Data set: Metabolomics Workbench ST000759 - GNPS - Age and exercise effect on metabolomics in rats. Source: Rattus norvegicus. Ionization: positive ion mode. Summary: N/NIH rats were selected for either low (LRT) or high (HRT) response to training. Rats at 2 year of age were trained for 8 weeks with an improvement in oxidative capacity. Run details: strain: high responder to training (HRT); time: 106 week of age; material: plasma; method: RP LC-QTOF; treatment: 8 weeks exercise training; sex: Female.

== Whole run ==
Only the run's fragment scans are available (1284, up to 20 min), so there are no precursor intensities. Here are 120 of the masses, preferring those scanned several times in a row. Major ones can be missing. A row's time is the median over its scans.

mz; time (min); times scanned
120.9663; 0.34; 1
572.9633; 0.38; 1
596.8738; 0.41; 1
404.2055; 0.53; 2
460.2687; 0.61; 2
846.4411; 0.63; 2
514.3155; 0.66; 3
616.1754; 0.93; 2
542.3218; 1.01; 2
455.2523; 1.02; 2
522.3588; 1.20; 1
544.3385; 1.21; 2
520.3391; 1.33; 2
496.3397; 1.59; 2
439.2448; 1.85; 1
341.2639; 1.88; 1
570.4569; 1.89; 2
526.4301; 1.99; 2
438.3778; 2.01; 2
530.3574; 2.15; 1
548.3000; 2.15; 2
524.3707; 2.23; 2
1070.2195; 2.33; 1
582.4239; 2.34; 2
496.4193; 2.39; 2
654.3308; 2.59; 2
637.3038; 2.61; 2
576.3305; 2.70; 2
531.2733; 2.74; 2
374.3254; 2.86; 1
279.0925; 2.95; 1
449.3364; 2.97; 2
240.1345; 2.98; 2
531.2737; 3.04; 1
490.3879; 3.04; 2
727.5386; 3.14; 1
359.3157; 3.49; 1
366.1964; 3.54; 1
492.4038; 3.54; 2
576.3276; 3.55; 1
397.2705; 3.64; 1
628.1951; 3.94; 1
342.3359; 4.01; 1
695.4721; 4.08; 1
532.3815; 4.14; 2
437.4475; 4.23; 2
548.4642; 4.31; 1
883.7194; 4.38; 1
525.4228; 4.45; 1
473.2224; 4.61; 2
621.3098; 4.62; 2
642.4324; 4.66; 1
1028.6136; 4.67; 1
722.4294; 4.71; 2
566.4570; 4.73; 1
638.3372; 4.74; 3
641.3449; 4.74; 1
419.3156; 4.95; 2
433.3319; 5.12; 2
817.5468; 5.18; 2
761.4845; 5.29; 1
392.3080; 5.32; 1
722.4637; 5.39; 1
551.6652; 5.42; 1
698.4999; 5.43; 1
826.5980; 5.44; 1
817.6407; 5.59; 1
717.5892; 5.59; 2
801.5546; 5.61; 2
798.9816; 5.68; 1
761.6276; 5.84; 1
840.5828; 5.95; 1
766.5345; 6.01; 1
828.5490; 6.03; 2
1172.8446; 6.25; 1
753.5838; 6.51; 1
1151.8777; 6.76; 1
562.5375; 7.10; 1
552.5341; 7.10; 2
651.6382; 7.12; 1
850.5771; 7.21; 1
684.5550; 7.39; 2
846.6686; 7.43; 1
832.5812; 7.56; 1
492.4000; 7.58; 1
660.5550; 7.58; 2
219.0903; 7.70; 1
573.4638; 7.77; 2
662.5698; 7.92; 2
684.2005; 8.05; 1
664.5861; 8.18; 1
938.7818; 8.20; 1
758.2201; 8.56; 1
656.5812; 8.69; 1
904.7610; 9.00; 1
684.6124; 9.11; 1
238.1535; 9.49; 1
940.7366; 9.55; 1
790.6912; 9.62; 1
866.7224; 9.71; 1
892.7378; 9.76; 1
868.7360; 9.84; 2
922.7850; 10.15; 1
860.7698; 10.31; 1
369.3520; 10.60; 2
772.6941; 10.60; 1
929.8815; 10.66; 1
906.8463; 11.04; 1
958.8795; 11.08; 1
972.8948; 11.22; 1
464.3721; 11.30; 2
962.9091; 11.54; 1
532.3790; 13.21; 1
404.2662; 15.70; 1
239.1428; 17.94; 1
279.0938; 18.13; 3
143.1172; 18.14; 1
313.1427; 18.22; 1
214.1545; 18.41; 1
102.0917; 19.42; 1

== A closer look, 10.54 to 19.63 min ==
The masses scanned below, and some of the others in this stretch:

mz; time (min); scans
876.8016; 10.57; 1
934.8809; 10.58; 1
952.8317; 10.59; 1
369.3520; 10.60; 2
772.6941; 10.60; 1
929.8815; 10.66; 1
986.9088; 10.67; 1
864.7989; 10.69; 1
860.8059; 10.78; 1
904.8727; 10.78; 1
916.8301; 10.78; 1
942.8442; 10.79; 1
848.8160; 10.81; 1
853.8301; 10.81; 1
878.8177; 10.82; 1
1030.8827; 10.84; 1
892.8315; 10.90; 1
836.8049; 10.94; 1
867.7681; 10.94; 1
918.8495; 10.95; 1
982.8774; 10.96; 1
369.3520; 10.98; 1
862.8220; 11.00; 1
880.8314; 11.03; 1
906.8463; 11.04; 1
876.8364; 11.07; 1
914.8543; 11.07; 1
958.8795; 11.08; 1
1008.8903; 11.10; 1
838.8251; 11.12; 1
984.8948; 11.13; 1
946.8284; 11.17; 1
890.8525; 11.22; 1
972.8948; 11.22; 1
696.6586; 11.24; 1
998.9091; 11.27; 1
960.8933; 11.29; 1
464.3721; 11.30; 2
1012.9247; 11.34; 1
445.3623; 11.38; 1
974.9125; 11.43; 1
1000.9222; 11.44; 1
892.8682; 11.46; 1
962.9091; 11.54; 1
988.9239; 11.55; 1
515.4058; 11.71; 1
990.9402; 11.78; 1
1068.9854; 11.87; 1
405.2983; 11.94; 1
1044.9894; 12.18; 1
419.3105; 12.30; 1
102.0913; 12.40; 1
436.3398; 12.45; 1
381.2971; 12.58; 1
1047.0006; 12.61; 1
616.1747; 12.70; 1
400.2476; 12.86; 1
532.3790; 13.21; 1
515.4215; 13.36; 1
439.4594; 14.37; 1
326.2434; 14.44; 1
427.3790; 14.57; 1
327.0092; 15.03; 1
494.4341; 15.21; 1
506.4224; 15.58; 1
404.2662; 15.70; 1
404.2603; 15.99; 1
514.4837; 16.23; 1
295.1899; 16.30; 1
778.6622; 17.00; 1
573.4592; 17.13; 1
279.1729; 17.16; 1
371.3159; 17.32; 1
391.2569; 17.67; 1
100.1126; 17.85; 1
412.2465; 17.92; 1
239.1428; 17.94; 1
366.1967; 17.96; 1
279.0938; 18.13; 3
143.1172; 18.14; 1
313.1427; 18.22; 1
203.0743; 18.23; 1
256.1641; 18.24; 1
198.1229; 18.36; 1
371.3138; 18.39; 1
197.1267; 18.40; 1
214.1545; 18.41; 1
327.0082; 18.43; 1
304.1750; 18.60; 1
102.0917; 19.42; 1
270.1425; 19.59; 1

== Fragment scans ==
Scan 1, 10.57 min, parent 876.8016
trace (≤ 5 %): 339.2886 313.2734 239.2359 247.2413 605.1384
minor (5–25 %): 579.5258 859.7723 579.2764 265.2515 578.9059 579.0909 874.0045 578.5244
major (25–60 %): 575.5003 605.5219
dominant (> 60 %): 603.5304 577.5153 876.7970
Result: Ion formula C55H106NO6+; adduct and structure open. This scan alone may not settle the call.

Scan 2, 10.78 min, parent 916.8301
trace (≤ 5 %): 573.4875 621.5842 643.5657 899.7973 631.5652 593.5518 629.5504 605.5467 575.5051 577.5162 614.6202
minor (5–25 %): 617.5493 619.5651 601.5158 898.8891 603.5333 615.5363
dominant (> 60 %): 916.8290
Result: Ion formula C58H110NO6+; adduct and structure open. Class: Glycerolipids.
Peaks: 916.8290 C58H110NO6+ (precursor) | 643.5657 C42H75O4+ | 631.5652 C41H75O4+ | 629.5504 C41H73O4+ | 621.5842 C40H77O4+ | 619.5651 C40H75O4+ | 617.5493 C40H73O4+ | 615.5363 C40H71O4+ | 614.6202 C42H80NO+ | 603.5333 C39H71O4+ | 593.5518 C38H73O4+ | 577.5162 C37H69O4+ | 575.5051 C37H67O4+ | 573.4875 C37H65O4+

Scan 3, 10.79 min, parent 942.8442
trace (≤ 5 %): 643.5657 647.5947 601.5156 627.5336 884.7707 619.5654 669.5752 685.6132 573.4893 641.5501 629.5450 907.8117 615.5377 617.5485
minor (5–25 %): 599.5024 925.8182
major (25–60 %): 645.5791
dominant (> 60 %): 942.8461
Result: triacylglycerol; TG 57:4; C60H108O6; [M+NH4]+.
Peaks: 942.8461 C60H112NO6+ (precursor) | 925.8182 C60H109O6+ (NH3 lost) | 884.7707 C56H102NO6+ (C4H10 lost) | 685.6132 C45H81O4+ | 647.5947 C42H79O4+ | 645.5791 C42H77O4+ | 643.5657 C42H75O4+ | 627.5336 C41H71O4+ | 619.5654 C40H75O4+ | 599.5024 C39H67O4+

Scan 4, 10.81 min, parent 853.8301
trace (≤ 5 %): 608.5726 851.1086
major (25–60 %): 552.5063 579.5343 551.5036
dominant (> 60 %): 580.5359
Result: Best ion formula, uncertain: C53H109N2O5+. This ion alone may not settle the call.

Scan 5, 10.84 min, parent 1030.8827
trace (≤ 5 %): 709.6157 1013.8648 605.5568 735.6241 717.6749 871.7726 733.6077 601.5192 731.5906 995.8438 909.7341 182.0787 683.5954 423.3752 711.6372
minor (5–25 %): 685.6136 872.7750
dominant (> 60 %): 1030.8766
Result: Ion formula C67H116NO6+; adduct and structure open.
Peaks: 1030.8766 C67H116NO6+ (precursor) | 995.8438 C67H111O5+ (H2O + NH3 lost) | 872.7750 C55H102NO6+ | 871.7726 C56H103O6+ | 717.6749 C47H89O4+ | 709.6157 C47H81O4+ | 685.6136 C45H81O4+ | 683.5954 C45H79O4+ | 605.5568 C42H71NO+• | 601.5192 C39H69O4+

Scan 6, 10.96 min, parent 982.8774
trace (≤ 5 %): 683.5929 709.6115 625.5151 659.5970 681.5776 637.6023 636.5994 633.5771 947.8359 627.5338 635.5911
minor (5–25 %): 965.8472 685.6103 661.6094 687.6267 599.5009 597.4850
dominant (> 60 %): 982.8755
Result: Ion formula C63H116NO6+; adduct and structure open.
Peaks: 982.8755 C63H116NO6+ (precursor) | 709.6115 C47H81O4+ | 687.6267 C45H83O4+ | 685.6103 C45H81O4+ | 659.5970 C43H79O4+ | 627.5338 C41H71O4+ | 599.5009 C39H67O4+ | 597.4850 C39H65O4+

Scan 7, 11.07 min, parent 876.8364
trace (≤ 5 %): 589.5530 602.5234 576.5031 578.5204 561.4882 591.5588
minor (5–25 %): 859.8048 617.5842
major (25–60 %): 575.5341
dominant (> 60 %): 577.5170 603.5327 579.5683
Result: Likely formula C56H106O5 ([M+NH4]+, ion C56H110NO5+).
Peaks: 617.5842 C41H77O3+ | 589.5530 C39H73O3+ | 579.5683 C38H75O3+ | 577.5170 C37H69O4+

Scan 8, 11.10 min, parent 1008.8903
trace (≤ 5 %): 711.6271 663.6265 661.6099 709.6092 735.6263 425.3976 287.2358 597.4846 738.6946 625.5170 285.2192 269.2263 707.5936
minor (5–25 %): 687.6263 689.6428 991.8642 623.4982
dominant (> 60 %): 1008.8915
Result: Level 3: TG 62:6 | C65H114O6 | [M+NH4]+.
Peaks: 1008.8915 C65H118NO6+ (precursor) | 991.8642 C65H115O6+ (NH3 lost) | 738.6946 C46H92NO5+ | 735.6263 C49H83O4+ | 711.6271 C47H83O4+ | 709.6092 C47H81O4+ | 707.5936 C47H79O4+ | 689.6428 C45H85O4+ | 687.6263 C45H83O4+ | 663.6265 C43H83O4+ | 661.6099 C43H81O4+ | 625.5170 C41H69O4+ | 597.4846 C39H65O4+ | 425.3976 C27H53O3+ | 287.2358 C20H31O+ | 269.2263 C20H29+

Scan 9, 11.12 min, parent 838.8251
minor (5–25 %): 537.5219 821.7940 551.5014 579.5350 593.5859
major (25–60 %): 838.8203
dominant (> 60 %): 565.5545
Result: Best ion formula, uncertain: C53H108NO5+.
Peaks: 838.8203 C53H108NO5+ (precursor) | 821.7940 C53H105O5+ (NH3 lost) | 593.5859 C39H77O3+ | 565.5545 C37H73O3+ | 537.5219 C35H69O3+

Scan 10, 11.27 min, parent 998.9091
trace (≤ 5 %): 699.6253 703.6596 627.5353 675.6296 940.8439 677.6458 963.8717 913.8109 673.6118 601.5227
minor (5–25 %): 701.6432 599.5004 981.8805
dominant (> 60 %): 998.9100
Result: triacylglycerol; TG 61:4; C64H116O6; [M+NH4]+.
Peaks: 998.9100 C64H120NO6+ (precursor) | 981.8805 C64H117O6+ (NH3 lost) | 703.6596 C46H87O4+ | 701.6432 C46H85O4+ | 699.6253 C46H83O4+ | 675.6296 C44H83O4+ | 627.5353 C41H71O4+ | 599.5004 C39H67O4+

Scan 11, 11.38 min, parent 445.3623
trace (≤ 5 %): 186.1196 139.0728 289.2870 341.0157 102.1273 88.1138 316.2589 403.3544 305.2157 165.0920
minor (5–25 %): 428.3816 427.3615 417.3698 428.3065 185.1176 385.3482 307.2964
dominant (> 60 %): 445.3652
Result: Losses from the precursor: CO to 417.3698, C2H2O to 403.3544. Small ions: 165.0920 C10H13O2+, 102.1273 C6H16N+.

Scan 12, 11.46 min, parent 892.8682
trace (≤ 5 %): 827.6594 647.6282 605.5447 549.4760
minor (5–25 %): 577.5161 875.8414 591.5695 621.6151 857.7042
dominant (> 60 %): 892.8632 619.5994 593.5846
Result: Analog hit: TG O-58:2 | [M+NH4]+ | delta -54.0470 | -C4H6. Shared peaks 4, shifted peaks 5. So [M+NH4]+ of C57H110O5. The link is tentative.
Peaks: 892.8632 C57H114NO5+ (precursor) | 619.5994 C41H79O3+ | 591.5695 C39H75O3+

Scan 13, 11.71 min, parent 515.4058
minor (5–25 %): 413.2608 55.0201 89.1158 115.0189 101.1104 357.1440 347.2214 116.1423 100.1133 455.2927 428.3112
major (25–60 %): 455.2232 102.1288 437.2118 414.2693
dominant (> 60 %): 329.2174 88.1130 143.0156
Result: Small ions: 102.1288 C6H16N+, 88.1130 C5H14N+.

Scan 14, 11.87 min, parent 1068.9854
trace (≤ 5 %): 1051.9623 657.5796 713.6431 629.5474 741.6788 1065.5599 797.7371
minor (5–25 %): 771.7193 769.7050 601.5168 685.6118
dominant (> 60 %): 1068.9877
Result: Likely formula C69H126O6 ([M+NH4]+, ion C69H130NO6+). This scan alone may not settle the call.
Peaks: 1068.9877 C69H130NO6+ (precursor) | 1051.9623 C69H127O6+ (NH3 lost) | 771.7193 C51H95O4+ | 769.7050 C51H93O4+ | 741.6788 C49H89O4+ | 713.6431 C47H85O4+ | 685.6118 C45H81O4+ | 657.5796 C43H77O4+ | 629.5474 C41H73O4+ | 601.5168 C39H69O4+

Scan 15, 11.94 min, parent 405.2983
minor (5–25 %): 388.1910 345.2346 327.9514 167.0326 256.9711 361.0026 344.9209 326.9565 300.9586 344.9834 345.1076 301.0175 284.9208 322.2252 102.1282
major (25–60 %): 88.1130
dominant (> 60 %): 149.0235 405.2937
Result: Small ions: 102.1282 C6H16N+, 88.1130 C5H14N+.

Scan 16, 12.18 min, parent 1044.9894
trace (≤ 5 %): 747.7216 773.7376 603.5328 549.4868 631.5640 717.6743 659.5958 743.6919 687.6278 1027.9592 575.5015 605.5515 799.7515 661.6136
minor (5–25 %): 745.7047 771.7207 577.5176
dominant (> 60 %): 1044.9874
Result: Best ion formula, uncertain: C67H130NO6+.
Peaks: 1044.9874 C67H130NO6+ (precursor) | 1027.9592 C67H127O6+ (NH3 lost) | 799.7515 C53H99O4+ | 773.7376 C51H97O4+ | 771.7207 C51H95O4+ | 747.7216 C49H95O4+ | 745.7047 C49H93O4+ | 743.6919 C49H91O4+ | 717.6743 C47H89O4+ | 687.6278 C45H83O4+ | 661.6136 C43H81O4+ | 659.5958 C43H79O4+ | 631.5640 C41H75O4+ | 605.5515 C39H73O4+ | 603.5328 C39H71O4+ | 577.5176 C37H69O4+ | 575.5015 C37H67O4+

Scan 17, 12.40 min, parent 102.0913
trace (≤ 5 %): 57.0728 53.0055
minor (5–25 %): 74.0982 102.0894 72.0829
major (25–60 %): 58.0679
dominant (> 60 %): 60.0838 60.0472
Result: Best ion formula, uncertain: C5H12NO+. Much of the strong signal is not assigned to this ion.

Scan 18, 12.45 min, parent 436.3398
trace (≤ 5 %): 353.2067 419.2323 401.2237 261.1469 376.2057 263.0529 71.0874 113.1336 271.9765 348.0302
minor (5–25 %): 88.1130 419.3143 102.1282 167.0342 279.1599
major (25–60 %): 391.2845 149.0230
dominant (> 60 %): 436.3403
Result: Losses from the precursor: NH3 to 419.3143, C2H7N to 391.2845. Small ions: 102.1282 C6H16N+, 88.1130 C5H14N+.

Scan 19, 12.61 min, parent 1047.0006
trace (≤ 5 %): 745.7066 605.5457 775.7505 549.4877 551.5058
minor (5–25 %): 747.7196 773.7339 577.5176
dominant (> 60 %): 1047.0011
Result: Likely formula C67H128O6 ([M+NH4]+, ion C67H132NO6+).
Peaks: 1047.0011 C67H132NO6+ (precursor) | 747.7196 C49H95O4+ | 745.7066 C49H93O4+ | 577.5176 C37H69O4+

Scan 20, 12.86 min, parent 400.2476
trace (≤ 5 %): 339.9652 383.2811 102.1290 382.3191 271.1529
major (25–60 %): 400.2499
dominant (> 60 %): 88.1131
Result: Ranked ion formulas (unconfirmed): C24H34NO4+, score 0.42. Small ions: 88.1131 C5H14N+.

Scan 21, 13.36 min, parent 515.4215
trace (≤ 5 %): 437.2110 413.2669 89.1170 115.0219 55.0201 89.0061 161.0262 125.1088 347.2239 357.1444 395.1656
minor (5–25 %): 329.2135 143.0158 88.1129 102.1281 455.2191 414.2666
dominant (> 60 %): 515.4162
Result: Small ions: 102.1281 C6H16N+, 88.1129 C5H14N+.

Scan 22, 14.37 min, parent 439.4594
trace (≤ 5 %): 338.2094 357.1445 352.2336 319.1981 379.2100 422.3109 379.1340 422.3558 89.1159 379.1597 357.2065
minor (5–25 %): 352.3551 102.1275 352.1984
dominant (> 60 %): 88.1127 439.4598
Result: Small ions: 102.1275 C6H16N+, 88.1127 C5H14N+.

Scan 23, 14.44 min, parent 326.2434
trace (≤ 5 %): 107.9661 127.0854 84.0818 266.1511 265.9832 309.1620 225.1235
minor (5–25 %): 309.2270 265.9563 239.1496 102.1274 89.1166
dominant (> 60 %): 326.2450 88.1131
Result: Ranked ion formulas (unconfirmed): C17H32N3O3+, score 0.09. Small ions: 102.1274 C6H16N+, 88.1131 C5H14N+.

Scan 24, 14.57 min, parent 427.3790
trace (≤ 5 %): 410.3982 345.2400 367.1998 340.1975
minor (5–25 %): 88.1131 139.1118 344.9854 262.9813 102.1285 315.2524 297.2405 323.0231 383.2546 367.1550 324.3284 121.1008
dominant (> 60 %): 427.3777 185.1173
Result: Likely formula C26H50O4 ([M+H]+, ion C26H51O4+).

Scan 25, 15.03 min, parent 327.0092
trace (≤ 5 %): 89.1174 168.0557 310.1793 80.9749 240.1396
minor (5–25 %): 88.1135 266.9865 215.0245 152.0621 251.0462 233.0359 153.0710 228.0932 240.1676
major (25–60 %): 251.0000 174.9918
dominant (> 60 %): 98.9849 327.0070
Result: Likely formula C9H18Cl3O4P ([M+H]+, ion C9H19Cl3O4P+).

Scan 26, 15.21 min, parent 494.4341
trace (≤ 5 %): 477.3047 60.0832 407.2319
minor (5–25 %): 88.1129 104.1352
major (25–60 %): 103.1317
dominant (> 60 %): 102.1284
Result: Small ions: 102.1284 C6H16N+, 88.1129 C5H14N+.

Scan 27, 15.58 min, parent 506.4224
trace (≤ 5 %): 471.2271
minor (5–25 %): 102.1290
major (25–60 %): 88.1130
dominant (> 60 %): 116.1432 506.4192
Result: Ranked ion formulas (unconfirmed): C31H56NO4+, score 0.29. Small ions: 116.1432 C7H18N+, 88.1130 C5H14N+.

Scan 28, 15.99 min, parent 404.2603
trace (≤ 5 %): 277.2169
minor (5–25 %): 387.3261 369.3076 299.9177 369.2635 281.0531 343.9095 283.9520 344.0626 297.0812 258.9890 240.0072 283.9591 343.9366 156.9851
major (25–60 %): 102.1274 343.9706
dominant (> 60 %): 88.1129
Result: Small ions: 102.1274 C6H16N+, 88.1129 C5H14N+.

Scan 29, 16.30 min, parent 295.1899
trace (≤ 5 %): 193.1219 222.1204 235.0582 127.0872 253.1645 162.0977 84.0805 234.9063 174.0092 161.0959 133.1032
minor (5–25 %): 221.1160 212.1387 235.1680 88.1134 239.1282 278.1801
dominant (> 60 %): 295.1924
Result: Losses from the precursor: C4H8 to 239.1282. Small ions: 84.0805 C5H10N+. Often a marker: 84.0805 (lysine or pipecolate immonium); isomers are possible.

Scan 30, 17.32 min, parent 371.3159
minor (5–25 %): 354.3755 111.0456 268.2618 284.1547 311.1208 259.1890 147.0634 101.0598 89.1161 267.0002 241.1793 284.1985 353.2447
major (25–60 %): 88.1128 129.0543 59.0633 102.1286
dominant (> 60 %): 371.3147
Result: Small ions: 102.1286 C6H16N+, 88.1128 C5H14N+.

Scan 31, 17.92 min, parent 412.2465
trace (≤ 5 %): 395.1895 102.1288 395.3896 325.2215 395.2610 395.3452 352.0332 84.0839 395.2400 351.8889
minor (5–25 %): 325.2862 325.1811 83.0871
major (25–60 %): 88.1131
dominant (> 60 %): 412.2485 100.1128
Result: Ranked ion formulas (unconfirmed): C25H34NO4+, score 0.37; C18H39NO7P+, score 0.10. Small ions: 102.1288 C6H16N+, 100.1128 C6H14N+, 88.1131 C5H14N+.

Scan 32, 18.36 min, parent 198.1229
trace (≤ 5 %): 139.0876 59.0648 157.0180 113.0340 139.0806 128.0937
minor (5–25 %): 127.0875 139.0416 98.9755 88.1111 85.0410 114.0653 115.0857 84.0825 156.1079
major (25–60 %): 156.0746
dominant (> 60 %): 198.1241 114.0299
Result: Best ion formula, uncertain: C9H16N3O2+. This spectrum alone may not be enough to confirm it.

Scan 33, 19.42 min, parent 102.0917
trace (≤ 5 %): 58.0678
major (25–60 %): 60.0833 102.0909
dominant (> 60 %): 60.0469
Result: Best ion formula, uncertain: C5H12NO+.

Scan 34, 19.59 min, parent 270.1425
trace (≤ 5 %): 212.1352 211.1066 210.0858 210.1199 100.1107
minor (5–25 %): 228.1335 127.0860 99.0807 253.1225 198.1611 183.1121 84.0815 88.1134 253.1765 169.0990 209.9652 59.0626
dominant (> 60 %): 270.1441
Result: Losses from the precursor: C2H2O to 228.1335. Small ions: 84.0815 C5H10N+. Often a marker: 84.0815 (lysine or pipecolate immonium); isomers are possible.

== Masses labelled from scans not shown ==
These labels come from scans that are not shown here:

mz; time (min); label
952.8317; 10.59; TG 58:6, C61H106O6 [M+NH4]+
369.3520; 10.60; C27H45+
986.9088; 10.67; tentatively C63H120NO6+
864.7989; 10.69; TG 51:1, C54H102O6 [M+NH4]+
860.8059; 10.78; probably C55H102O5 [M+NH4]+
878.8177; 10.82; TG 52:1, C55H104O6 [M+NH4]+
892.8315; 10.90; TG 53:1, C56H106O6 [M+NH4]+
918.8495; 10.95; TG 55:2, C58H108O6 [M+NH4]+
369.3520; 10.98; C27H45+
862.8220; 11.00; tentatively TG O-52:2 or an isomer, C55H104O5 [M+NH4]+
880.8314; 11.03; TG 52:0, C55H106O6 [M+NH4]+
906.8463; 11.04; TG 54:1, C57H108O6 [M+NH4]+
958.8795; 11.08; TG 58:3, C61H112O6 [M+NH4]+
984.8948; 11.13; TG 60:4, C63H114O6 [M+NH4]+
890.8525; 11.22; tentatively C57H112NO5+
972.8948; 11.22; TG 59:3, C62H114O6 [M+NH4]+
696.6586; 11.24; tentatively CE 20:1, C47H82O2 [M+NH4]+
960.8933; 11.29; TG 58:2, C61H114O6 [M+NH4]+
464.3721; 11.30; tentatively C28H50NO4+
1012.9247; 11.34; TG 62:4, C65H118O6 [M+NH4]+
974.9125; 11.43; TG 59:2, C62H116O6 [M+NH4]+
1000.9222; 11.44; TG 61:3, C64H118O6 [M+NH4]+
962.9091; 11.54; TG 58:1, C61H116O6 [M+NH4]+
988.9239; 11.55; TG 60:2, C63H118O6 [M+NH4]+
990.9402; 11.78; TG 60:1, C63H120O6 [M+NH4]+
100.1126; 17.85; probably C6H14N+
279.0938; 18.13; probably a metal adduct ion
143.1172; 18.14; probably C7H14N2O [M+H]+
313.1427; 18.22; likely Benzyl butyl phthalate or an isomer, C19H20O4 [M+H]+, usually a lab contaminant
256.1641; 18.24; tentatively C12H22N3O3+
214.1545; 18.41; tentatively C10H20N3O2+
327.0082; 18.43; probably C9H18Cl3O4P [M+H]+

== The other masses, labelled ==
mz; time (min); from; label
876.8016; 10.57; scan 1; probably C55H106NO6+
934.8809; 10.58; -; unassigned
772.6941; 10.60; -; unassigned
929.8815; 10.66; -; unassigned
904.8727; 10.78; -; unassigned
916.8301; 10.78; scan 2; C58H110NO6+
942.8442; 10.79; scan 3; TG 57:4, C60H108O6 [M+NH4]+
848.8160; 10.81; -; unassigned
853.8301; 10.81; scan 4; tentatively C53H109N2O5+
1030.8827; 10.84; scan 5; C67H116NO6+
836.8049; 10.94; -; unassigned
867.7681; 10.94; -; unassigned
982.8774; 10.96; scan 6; C63H116NO6+
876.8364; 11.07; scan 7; probably C56H106O5 [M+NH4]+
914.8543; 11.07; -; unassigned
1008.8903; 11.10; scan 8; TG 62:6, C65H114O6 [M+NH4]+
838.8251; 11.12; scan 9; tentatively C53H108NO5+
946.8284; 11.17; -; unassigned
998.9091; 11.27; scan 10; TG 61:4, C64H116O6 [M+NH4]+
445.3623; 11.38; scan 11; unassigned
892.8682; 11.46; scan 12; probably C57H110O5 [M+NH4]+
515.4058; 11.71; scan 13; unassigned
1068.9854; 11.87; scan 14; probably C69H126O6 [M+NH4]+
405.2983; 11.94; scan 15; unassigned
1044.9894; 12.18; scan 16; tentatively C67H130NO6+
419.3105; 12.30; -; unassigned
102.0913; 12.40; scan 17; tentatively C5H12NO+ (the spectrum may be mixed)
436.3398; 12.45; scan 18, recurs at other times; unassigned (perhaps background, or a peak's tail)
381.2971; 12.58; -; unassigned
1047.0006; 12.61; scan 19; probably C67H128O6 [M+NH4]+
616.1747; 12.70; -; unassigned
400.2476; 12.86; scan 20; unassigned
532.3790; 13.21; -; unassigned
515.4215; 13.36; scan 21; unassigned
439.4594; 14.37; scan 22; unassigned
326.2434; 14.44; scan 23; unassigned
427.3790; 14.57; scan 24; probably C26H50O4 [M+H]+
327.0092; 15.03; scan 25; probably C9H18Cl3O4P [M+H]+
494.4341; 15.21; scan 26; unassigned
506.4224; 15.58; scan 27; unassigned
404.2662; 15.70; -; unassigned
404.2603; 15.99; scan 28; unassigned
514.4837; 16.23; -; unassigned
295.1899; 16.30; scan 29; unassigned
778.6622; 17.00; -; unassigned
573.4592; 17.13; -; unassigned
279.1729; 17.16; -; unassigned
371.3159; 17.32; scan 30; unassigned
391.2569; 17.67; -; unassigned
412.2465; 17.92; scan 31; unassigned
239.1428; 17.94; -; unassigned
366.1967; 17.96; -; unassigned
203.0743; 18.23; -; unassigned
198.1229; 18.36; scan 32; tentatively C9H16N3O2+
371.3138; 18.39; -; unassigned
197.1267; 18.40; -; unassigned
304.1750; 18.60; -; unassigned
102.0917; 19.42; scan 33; tentatively C5H12NO+
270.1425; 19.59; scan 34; unassigned